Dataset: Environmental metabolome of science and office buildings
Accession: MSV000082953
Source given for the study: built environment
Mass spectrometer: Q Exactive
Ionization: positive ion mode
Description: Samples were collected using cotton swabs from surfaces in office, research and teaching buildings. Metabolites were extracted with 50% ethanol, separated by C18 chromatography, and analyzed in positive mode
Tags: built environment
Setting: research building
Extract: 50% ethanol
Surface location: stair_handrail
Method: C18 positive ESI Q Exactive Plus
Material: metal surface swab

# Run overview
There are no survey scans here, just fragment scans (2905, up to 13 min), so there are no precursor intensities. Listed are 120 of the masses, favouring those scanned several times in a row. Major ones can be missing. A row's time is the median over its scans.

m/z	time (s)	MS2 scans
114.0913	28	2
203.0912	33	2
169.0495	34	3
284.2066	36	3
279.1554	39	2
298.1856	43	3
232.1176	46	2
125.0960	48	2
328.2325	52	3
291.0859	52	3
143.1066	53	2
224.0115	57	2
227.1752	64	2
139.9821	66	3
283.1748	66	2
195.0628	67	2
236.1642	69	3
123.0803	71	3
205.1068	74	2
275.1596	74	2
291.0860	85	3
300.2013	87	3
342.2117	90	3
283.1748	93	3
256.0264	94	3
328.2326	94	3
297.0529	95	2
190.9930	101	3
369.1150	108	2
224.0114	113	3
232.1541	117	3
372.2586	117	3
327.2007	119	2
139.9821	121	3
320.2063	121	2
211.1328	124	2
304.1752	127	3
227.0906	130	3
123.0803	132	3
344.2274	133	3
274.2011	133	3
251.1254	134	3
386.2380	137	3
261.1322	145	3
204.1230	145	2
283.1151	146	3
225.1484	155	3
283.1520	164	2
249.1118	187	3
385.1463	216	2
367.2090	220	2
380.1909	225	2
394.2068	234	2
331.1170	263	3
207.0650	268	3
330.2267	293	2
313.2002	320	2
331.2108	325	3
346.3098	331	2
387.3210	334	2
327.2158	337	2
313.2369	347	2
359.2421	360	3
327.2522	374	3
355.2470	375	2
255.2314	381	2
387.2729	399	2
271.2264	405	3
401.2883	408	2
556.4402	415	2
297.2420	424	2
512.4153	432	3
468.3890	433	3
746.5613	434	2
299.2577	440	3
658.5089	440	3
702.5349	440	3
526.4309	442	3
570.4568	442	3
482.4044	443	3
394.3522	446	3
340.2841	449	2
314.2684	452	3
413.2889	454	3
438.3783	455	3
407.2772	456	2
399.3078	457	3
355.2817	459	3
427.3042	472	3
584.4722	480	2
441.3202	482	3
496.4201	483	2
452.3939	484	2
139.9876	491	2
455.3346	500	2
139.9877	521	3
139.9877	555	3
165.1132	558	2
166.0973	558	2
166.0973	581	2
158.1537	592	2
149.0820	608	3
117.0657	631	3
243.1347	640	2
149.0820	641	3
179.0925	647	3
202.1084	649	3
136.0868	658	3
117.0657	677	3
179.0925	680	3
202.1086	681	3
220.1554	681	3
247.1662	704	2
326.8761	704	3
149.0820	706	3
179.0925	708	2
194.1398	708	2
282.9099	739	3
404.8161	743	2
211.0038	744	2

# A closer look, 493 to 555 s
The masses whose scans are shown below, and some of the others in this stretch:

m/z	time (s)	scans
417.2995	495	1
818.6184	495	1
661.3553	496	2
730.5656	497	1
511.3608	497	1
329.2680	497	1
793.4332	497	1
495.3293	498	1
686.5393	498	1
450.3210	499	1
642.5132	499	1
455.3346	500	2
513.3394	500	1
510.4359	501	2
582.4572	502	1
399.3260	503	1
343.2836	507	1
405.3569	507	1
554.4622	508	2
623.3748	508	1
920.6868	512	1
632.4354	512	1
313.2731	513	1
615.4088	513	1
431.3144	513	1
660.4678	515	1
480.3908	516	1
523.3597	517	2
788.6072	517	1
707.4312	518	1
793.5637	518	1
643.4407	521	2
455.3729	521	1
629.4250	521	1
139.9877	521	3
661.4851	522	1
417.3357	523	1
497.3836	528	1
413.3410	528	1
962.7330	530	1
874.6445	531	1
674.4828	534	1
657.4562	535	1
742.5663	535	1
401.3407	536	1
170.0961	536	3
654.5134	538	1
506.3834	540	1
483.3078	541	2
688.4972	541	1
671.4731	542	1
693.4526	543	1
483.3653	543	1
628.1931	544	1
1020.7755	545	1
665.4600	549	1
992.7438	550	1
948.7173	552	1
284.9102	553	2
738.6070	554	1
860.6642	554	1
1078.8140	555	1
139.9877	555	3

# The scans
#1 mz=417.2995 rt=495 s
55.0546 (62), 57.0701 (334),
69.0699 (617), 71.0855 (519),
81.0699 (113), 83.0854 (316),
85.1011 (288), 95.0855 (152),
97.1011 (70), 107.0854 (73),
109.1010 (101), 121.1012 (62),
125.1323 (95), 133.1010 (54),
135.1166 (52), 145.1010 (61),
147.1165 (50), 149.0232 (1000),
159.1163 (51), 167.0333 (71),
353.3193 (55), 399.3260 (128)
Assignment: Best ion formula, uncertain: C26H41O4+. Confidence 0.57.
Annotated peaks: m/z 167.0333 C8H7O4+; m/z 159.1163 C12H15+; m/z 149.0232 C8H5O3+; m/z 147.1165 C11H15+; m/z 145.1010 C11H13+; m/z 135.1166 C10H15+; m/z 133.1010 C10H13+; m/z 125.1323 C9H17+; m/z 121.1012 C9H13+; m/z 109.1010 C8H13+; m/z 107.0854 C8H11+; m/z 97.1011 C7H13+; m/z 95.0855 C7H11+; m/z 85.1011 C6H13+; m/z 83.0854 C6H11+; m/z 81.0699 C6H9+; m/z 71.0855 C5H11+; m/z 69.0699 C5H9+; m/z 57.0701 C4H9+; m/z 55.0546 C4H7+

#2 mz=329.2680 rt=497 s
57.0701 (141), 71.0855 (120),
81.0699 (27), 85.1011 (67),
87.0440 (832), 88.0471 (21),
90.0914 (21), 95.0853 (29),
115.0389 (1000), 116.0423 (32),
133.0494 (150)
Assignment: Ion C19H37O4+, likely [M+H]+ of C19H36O4; structure open. Confidence 0.96. Class: Fatty Acyls.
Annotated peaks: m/z 133.0494 C5H9O4+; m/z 115.0389 C5H7O3+; m/z 87.0440 C4H7O2+; m/z 85.1011 C6H13+; m/z 71.0855 C5H11+; m/z 57.0701 C4H9+

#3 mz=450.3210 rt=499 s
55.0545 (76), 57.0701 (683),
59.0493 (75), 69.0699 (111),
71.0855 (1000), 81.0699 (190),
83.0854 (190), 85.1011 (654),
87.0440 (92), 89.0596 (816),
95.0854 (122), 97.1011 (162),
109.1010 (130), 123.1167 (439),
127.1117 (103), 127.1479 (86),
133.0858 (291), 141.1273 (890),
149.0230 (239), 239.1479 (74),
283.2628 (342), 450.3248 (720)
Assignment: Fragments with one fitting formula: 141.1273 C9H17O+, 133.0858 C6H13O3+, 127.1479 C9H19+, 127.1117 C8H15O+, 123.1167 C9H15+, 109.1010 C8H13+, 97.1011 C7H13+, 95.0854 C7H11+, 89.0596 C4H9O2+, 87.0440 C4H7O2+, 85.1011 C6H13+, 83.0854 C6H11+, 81.0699 C6H9+, 71.0855 C5H11+, 69.0699 C5H9+, 59.0493 C3H7O+, 57.0701 C4H9+, 55.0545 C4H7+. Often a marker: 133.0858 (polyethylene glycol unit), 89.0596 (polyethylene glycol unit); isomers are possible. No confident formula. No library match.

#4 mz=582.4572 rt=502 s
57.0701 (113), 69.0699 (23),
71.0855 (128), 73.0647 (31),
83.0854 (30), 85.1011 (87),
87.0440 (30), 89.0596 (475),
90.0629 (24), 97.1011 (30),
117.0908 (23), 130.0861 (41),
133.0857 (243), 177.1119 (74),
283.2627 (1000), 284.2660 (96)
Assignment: Ion formula C30H64NO9+; adduct and structure open. Confidence 0.98.
Annotated peaks: m/z 283.2627 C18H35O2+; m/z 177.1119 C8H17O4+; m/z 133.0857 C6H13O3+; m/z 89.0596 C4H9O2+; m/z 85.1011 C6H13+; m/z 71.0855 C5H11+; m/z 57.0701 C4H9+

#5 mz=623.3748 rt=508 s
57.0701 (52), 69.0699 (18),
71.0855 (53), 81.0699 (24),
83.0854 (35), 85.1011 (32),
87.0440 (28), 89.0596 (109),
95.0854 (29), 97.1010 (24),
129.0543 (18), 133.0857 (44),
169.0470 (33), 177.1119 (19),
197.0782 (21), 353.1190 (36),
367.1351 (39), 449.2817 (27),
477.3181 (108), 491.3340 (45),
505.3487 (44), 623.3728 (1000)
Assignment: Neutral losses: C5H8O4 to 491.3340, C6H10O4 to 477.3181. Fragments with one fitting formula: 133.0857 C6H13O3+, 129.0543 C6H9O3+, 97.1010 C7H13+, 95.0854 C7H11+, 89.0596 C4H9O2+, 87.0440 C4H7O2+, 85.1011 C6H13+, 83.0854 C6H11+, 81.0699 C6H9+, 71.0855 C5H11+, 69.0699 C5H9+, 57.0701 C4H9+. Often a marker: 133.0857 (polyethylene glycol unit), 89.0596 (polyethylene glycol unit); isomers are possible. Formula candidates: C32H56NaO10+, score 0.22. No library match.

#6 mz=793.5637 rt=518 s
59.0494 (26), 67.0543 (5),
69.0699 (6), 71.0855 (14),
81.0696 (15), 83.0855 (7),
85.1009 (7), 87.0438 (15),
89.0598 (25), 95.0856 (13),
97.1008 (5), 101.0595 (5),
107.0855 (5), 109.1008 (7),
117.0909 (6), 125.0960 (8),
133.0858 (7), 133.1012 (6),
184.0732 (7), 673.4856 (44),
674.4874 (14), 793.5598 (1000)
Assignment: Ion C40H82NaO13+, likely [M+Na]+ of C40H82O13; structure open. Confidence 0.92. Class: Organooxygen compounds. Another ion of the same compound would help confirm this.
Annotated peaks: m/z 793.5598 precursor; m/z 133.1012 C10H13+; m/z 133.0858 C6H13O3+; m/z 125.0960 C8H13O+; m/z 117.0909 C6H13O2+; m/z 109.1008 C8H13+; m/z 107.0855 C8H11+; m/z 101.0595 C5H9O2+; m/z 97.1008 C7H13+; m/z 95.0856 C7H11+; m/z 89.0598 C4H9O2+; m/z 87.0438 C4H7O2+; m/z 85.1009 C6H13+; m/z 83.0855 C6H11+; m/z 81.0696 C6H9+; m/z 71.0855 C5H11+; m/z 69.0699 C5H9+; m/z 67.0543 C5H7+; m/z 59.0494 C3H7O+

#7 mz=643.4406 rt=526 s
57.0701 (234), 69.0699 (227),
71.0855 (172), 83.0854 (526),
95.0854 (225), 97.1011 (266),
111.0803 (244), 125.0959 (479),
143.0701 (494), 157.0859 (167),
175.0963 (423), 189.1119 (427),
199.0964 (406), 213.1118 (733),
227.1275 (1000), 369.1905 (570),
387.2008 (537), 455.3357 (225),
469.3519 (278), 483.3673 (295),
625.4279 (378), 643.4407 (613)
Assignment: Best ion formula, uncertain: C35H63O10+.
Annotated peaks: m/z 643.4407 precursor; m/z 483.3673 C28H51O6+; m/z 469.3519 C27H49O6+; m/z 455.3357 C26H47O6+; m/z 387.2008 C19H31O8+; m/z 369.1905 C19H29O7+; m/z 227.1275 C12H19O4+; m/z 213.1118 C11H17O4+; m/z 199.0964 C10H15O4+; m/z 189.1119 C9H17O4+; m/z 175.0963 C8H15O4+; m/z 157.0859 C8H13O3+; m/z 143.0701 C7H11O3+; m/z 125.0959 C8H13O+; m/z 111.0803 C7H11O+; m/z 97.1011 C7H13+; m/z 95.0854 C7H11+; m/z 83.0854 C6H11+; m/z 71.0855 C5H11+; m/z 69.0699 C5H9+; m/z 57.0701 C4H9+

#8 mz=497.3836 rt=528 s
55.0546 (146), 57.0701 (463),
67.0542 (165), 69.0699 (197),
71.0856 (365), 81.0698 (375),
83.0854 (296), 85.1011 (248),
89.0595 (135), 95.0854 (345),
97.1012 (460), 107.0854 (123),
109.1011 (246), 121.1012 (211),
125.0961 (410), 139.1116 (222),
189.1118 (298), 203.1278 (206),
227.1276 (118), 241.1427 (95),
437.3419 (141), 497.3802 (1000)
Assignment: Formula candidates: C29H53O6+, score 0.89. Top candidate: [M+H]+ of C29H52O6. Under C29H53O6+: fragment formulas: 241.1427 C13H21O4+, 227.1276 C12H19O4+, 203.1278 C10H19O4+, 189.1118 C9H17O4+, 139.1116 C9H15O+, 125.0961 C8H13O+, 121.1012 C9H13+, 109.1011 C8H13+, 107.0854 C8H11+, 97.1012 C7H13+, 95.0854 C7H11+, 85.1011 C6H13+, 83.0854 C6H11+, 81.0698 C6H9+, 71.0856 C5H11+, 69.0699 C5H9+, 67.0542 C5H7+, 57.0701 C4H9+, 55.0546 C4H7+. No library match.

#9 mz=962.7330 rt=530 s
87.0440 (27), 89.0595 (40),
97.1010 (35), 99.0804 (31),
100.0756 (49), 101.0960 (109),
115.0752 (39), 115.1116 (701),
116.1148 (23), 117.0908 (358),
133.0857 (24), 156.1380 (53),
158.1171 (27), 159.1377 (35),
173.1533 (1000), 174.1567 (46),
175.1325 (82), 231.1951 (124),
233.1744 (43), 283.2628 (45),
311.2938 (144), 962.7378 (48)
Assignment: Best ion formula, uncertain: C49H104NO16+. Confidence 0.50.
Possible structures for C49H100O16 [M+NH4]+ (probability): CCCCOCC(C)OCC(C)OCC(C)OCC(C)OCC(C)OCC(C)OCC(C)OCC(C)OCC(C)OCC(C)OCC(C)OCC(C)OCC(C)OCC(C)OCC(C)O (in silico) 13%; not listed 87%
Annotated peaks: m/z 962.7378 precursor; m/z 311.2938 C20H39O2+; m/z 283.2628 C18H35O2+; m/z 233.1744 C12H25O4+; m/z 231.1951 C13H27O3+; m/z 175.1325 C9H19O3+; m/z 173.1533 C10H21O2+; m/z 156.1380 C9H18NO+; m/z 117.0908 C6H13O2+; m/z 115.1116 C7H15O+; m/z 101.0960 C6H13O+; m/z 89.0595 C4H9O2+

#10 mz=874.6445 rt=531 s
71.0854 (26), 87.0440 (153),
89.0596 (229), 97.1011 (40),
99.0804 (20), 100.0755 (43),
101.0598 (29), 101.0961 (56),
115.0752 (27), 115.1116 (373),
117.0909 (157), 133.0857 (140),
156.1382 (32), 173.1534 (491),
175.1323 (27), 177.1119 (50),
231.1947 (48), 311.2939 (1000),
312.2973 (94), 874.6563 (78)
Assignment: Best ion formula, uncertain: C44H92NO15+. Confidence 0.67.
Possible structures for C44H88O15 [M+NH4]+ (probability): CCCCCCCCCCCCCCCCCC(=O)OCCOCCOCCOCCOCCOCCOCCOCCOCCOCCOCCOCCOCCO (in silico) 20%; not listed 80%
Annotated peaks: m/z 311.2939 C20H39O2+; m/z 231.1947 C13H27O3+; m/z 177.1119 C8H17O4+; m/z 173.1534 C10H21O2+; m/z 133.0857 C6H13O3+; m/z 117.0909 C6H13O2+; m/z 115.1116 C7H15O+; m/z 101.0961 C6H13O+; m/z 89.0596 C4H9O2+; m/z 87.0440 C4H7O2+

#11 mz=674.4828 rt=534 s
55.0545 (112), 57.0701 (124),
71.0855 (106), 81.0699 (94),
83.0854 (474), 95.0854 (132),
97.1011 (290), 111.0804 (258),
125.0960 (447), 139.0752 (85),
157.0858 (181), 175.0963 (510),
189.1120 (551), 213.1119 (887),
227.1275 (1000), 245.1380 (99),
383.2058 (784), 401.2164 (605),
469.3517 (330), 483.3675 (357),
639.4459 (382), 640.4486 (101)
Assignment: Best ion formula, uncertain: C36H68NO10+.
Annotated peaks: m/z 639.4459 C36H63O9+; m/z 483.3675 C28H51O6+; m/z 469.3517 C27H49O6+; m/z 401.2164 C20H33O8+; m/z 245.1380 C12H21O5+; m/z 227.1275 C12H19O4+; m/z 213.1119 C11H17O4+; m/z 189.1120 C9H17O4+; m/z 175.0963 C8H15O4+; m/z 157.0858 C8H13O3+; m/z 139.0752 C8H11O2+; m/z 125.0960 C8H13O+; m/z 111.0804 C7H11O+; m/z 97.1011 C7H13+; m/z 95.0854 C7H11+; m/z 83.0854 C6H11+; m/z 81.0699 C6H9+; m/z 71.0855 C5H11+; m/z 57.0701 C4H9+; m/z 55.0545 C4H7+

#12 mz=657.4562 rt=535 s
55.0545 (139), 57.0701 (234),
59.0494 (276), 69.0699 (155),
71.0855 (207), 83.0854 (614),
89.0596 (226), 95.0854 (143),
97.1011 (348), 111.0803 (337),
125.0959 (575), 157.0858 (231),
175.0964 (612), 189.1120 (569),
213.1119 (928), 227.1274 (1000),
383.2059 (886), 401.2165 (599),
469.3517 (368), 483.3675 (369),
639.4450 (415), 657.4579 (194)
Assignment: Best ion formula, uncertain: C36H65O10+.
Annotated peaks: m/z 657.4579 precursor; m/z 639.4450 C36H63O9+; m/z 483.3675 C28H51O6+; m/z 469.3517 C27H49O6+; m/z 401.2165 C20H33O8+; m/z 383.2059 C20H31O7+; m/z 227.1274 C12H19O4+; m/z 213.1119 C11H17O4+; m/z 189.1120 C9H17O4+; m/z 175.0964 C8H15O4+; m/z 157.0858 C8H13O3+; m/z 125.0959 C8H13O+; m/z 111.0803 C7H11O+; m/z 97.1011 C7H13+; m/z 95.0854 C7H11+; m/z 83.0854 C6H11+; m/z 71.0855 C5H11+; m/z 69.0699 C5H9+; m/z 59.0494 C3H7O+; m/z 57.0701 C4H9+; m/z 55.0545 C4H7+

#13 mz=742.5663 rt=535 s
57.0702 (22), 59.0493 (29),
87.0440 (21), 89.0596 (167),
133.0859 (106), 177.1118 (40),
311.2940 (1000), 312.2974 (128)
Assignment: Tentatively CCCCCCCCCCCCCCCCCC(=O)OCCOCCOCCOCCOCCOCCOCCOCCOCCOCCO or a related isomer (C38H76O12, [M+NH4]+). Confidence 0.68. Class: Fatty Acyls.
Annotated peaks: m/z 311.2940 C20H39O2+; m/z 177.1118 C8H17O4+; m/z 133.0859 C6H13O3+; m/z 89.0596 C4H9O2+

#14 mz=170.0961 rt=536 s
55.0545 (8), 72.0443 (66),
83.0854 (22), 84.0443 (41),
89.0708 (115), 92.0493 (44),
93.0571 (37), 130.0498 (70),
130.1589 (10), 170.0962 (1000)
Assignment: Ion formula C12H12N+; adduct and structure open. May be an in-source fragment.

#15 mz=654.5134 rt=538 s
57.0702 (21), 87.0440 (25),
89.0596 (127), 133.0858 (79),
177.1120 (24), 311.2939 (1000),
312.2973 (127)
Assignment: [M+NH4]+ of C34H68O10; probably CCCCCCCCCCCCCCCCCC(=O)OCCOCCOCCOCCOCCOCCOCCOCCO or a near isomer. Confidence 0.74. Class: Fatty Acyls.
Annotated peaks: m/z 311.2939 C20H39O2+

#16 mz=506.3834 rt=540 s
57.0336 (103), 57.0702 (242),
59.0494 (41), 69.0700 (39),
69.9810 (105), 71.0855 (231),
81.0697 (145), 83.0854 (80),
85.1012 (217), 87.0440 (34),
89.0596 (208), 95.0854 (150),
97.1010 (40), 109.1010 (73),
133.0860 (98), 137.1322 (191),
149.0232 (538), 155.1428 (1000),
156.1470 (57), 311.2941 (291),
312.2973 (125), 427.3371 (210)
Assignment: Ion C30H52NO5+, likely [M+NH4]+ of C30H48O5; structure open. Confidence 0.81.
Annotated peaks: m/z 311.2941 C20H39O2+; m/z 155.1428 C10H19O+; m/z 149.0232 C8H5O3+; m/z 137.1322 C10H17+; m/z 109.1010 C8H13+; m/z 95.0854 C7H11+; m/z 85.1012 C6H13+; m/z 83.0854 C6H11+; m/z 81.0697 C6H9+; m/z 71.0855 C5H11+; m/z 59.0494 C3H7O+; m/z 57.0702 C4H9+; m/z 57.0336 C3H5O+

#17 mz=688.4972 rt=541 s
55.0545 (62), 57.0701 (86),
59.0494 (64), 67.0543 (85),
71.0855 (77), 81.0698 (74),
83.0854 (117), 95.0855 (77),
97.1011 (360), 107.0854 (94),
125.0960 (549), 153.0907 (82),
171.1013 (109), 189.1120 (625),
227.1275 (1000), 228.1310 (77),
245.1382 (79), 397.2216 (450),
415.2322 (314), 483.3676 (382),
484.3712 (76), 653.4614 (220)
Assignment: Best ion formula, uncertain: C37H70NO10+.
Annotated peaks: m/z 653.4614 C37H65O9+; m/z 483.3676 C28H51O6+; m/z 415.2322 C21H35O8+; m/z 245.1382 C12H21O5+; m/z 227.1275 C12H19O4+; m/z 189.1120 C9H17O4+; m/z 171.1013 C9H15O3+; m/z 153.0907 C9H13O2+; m/z 125.0960 C8H13O+; m/z 107.0854 C8H11+; m/z 97.1011 C7H13+; m/z 95.0855 C7H11+; m/z 83.0854 C6H11+; m/z 81.0698 C6H9+; m/z 71.0855 C5H11+; m/z 67.0543 C5H7+; m/z 59.0494 C3H7O+; m/z 57.0701 C4H9+; m/z 55.0545 C4H7+

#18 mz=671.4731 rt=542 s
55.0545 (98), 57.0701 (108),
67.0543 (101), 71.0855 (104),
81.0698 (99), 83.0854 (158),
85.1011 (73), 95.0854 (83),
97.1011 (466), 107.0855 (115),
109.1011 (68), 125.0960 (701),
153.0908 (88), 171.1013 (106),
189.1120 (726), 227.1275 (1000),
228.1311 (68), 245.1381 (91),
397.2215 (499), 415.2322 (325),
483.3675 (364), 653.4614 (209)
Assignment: Best ion formula, uncertain: C37H67O10+.
Annotated peaks: m/z 653.4614 C37H65O9+; m/z 483.3675 C28H51O6+; m/z 415.2322 C21H35O8+; m/z 397.2215 C21H33O7+; m/z 245.1381 C12H21O5+; m/z 227.1275 C12H19O4+; m/z 189.1120 C9H17O4+; m/z 171.1013 C9H15O3+; m/z 153.0908 C9H13O2+; m/z 125.0960 C8H13O+; m/z 109.1011 C8H13+; m/z 107.0855 C8H11+; m/z 97.1011 C7H13+; m/z 95.0854 C7H11+; m/z 85.1011 C6H13+; m/z 83.0854 C6H11+; m/z 81.0698 C6H9+; m/z 71.0855 C5H11+; m/z 67.0543 C5H7+; m/z 57.0701 C4H9+; m/z 55.0545 C4H7+

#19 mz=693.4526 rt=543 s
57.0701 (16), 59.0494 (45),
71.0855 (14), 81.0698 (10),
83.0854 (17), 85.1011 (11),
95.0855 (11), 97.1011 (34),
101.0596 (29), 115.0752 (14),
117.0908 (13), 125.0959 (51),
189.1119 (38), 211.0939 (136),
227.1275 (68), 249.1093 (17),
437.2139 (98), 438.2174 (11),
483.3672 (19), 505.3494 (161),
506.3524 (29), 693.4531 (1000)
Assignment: Best ion formula, uncertain: C37H66NaO10+.
Annotated peaks: m/z 693.4531 precursor; m/z 505.3494 C28H50NaO6+; m/z 483.3672 C28H51O6+; m/z 437.2139 C21H34NaO8+; m/z 249.1093 C12H18NaO4+; m/z 227.1275 C12H19O4+; m/z 211.0939 C9H16NaO4+; m/z 189.1119 C9H17O4+; m/z 125.0959 C8H13O+; m/z 117.0908 C6H13O2+; m/z 115.0752 C6H11O2+; m/z 101.0596 C5H9O2+; m/z 97.1011 C7H13+; m/z 95.0855 C7H11+; m/z 85.1011 C6H13+; m/z 83.0854 C6H11+; m/z 81.0698 C6H9+; m/z 71.0855 C5H11+; m/z 59.0494 C3H7O+; m/z 57.0701 C4H9+

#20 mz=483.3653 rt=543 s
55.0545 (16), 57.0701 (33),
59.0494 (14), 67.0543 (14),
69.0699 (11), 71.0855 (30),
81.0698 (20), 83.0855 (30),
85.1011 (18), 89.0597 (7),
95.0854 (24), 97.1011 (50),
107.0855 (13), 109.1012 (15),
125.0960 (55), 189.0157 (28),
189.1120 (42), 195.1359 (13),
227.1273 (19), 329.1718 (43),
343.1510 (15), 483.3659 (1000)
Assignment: Fragments with one fitting formula: 125.0960 C8H13O+, 109.1012 C8H13+, 107.0855 C8H11+, 97.1011 C7H13+, 95.0854 C7H11+, 89.0597 C4H9O2+, 85.1011 C6H13+, 83.0855 C6H11+, 81.0698 C6H9+, 71.0855 C5H11+, 69.0699 C5H9+, 67.0543 C5H7+, 59.0494 C3H7O+, 57.0701 C4H9+, 55.0545 C4H7+. No confident formula. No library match.

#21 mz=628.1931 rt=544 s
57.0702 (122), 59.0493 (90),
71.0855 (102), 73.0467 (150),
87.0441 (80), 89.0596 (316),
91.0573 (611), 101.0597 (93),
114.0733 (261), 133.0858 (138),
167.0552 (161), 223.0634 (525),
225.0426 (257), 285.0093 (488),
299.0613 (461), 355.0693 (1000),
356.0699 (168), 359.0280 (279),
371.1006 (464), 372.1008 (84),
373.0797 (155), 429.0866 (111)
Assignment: Reads as siloxane background ion. Confidence 0.95.

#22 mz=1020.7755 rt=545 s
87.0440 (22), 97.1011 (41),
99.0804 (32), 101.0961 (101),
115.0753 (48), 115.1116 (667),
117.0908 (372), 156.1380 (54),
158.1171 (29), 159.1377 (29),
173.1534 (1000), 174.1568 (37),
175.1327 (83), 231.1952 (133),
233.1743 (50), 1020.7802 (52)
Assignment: Best ion formula, uncertain: C52H110NO17+. Confidence 0.64.
Possible structures for C52H106O17 [M+NH4]+ (probability): CCCCOCC(C)OCC(C)OCC(C)OCC(C)OCC(C)OCC(C)OCC(C)OCC(C)OCC(C)OCC(C)OCC(C)OCC(C)OCC(C)OCC(C)OCC(C)OCC(C)O 48%; not listed 52%
Annotated peaks: m/z 1020.7802 precursor; m/z 233.1743 C12H25O4+; m/z 231.1952 C13H27O3+; m/z 175.1327 C9H19O3+; m/z 173.1534 C10H21O2+; m/z 156.1380 C9H18NO+; m/z 117.0908 C6H13O2+; m/z 115.1116 C7H15O+; m/z 115.0753 C6H11O2+; m/z 101.0961 C6H13O+; m/z 97.1011 C7H13+

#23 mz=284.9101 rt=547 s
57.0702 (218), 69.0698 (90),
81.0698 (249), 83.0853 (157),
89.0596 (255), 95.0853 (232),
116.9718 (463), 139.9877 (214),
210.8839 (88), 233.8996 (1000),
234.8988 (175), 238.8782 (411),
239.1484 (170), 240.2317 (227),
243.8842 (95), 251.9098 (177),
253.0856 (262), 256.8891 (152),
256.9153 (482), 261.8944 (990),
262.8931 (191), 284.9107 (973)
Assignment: Reads as inorganic or metal-containing ion. Confidence 0.80.

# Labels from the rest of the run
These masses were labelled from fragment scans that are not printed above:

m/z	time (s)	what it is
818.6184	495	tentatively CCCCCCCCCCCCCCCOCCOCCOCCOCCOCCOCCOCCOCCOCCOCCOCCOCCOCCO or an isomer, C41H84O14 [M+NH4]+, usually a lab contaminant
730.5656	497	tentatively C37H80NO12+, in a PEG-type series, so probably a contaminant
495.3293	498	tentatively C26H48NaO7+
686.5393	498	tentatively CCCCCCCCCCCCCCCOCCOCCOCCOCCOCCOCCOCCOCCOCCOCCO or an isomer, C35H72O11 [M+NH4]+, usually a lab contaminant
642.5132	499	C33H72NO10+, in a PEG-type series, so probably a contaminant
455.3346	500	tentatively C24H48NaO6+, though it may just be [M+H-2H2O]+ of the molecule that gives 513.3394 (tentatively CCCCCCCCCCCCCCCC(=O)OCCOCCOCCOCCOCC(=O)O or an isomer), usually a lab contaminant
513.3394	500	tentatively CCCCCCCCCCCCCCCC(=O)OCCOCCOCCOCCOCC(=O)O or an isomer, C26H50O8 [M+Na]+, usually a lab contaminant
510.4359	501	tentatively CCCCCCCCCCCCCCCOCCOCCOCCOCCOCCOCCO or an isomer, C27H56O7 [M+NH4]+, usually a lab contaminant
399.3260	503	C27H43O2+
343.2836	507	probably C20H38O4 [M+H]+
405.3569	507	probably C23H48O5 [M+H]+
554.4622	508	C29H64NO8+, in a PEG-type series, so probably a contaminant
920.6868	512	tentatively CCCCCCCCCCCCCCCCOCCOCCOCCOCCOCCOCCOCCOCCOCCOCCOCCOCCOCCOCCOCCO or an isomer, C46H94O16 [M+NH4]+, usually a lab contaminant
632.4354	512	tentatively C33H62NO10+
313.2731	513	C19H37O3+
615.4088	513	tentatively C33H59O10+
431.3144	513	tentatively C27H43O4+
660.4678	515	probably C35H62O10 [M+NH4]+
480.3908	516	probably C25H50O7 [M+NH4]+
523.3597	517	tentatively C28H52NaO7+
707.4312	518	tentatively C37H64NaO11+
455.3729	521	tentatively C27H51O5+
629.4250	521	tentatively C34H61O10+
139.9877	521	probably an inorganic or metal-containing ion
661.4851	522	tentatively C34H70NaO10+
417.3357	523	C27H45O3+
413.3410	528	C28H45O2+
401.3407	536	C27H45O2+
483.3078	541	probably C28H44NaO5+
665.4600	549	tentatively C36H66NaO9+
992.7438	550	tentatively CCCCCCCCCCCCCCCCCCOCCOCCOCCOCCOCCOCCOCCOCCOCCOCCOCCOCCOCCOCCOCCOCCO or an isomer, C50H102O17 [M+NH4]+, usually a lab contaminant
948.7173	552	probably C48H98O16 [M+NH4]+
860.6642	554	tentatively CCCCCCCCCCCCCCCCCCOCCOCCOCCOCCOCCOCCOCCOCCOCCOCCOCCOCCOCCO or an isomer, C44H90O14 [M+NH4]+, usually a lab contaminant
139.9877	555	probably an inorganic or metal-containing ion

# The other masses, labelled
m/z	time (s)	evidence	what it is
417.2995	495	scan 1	tentatively C26H41O4+
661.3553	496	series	likely an ethoxylated polymer, one of a series 44.026 Da apart in neutral mass
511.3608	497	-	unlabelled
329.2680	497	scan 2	probably C19H36O4 [M+H]+
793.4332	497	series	likely an ethoxylated polymer, one of a series 44.026 Da apart in neutral mass
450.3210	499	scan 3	unlabelled
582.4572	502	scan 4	C30H64NO9+
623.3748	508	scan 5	unlabelled
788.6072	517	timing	probably [M+NH4]+ of the molecule that gives 793.5637 (C40H82O13)
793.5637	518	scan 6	probably C40H82O13 [M+Na]+
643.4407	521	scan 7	tentatively C35H63O10+
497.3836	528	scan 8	unlabelled
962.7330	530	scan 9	tentatively C49H104NO16+
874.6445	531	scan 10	tentatively C44H92NO15+
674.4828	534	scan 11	tentatively C36H68NO10+
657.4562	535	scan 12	tentatively C36H65O10+
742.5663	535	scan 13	tentatively CCCCCCCCCCCCCCCCCC(=O)OCCOCCOCCOCCOCCOCCOCCOCCOCCOCCO or an isomer, C38H76O12 [M+NH4]+, usually a lab contaminant
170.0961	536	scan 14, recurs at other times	probably C12H12N+ (perhaps background, or a peak's tail)
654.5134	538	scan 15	likely CCCCCCCCCCCCCCCCCC(=O)OCCOCCOCCOCCOCCOCCOCCOCCO or an isomer, C34H68O10 [M+NH4]+, usually a lab contaminant
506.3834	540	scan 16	probably C30H48O5 [M+NH4]+
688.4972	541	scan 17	tentatively C37H70NO10+
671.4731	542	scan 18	tentatively C37H67O10+
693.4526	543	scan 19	tentatively C37H66NaO10+
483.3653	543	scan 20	unlabelled
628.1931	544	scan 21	probably a siloxane background ion
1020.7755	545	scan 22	tentatively C52H110NO17+
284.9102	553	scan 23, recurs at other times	probably an inorganic or metal-containing ion (perhaps background, or a peak's tail)
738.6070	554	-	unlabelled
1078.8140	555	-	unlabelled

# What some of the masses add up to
- At 518 s, 2 masses probably come from one molecule, C40H82O13: 793.5637 [M+Na]+ and 788.6072 [M+NH4]+.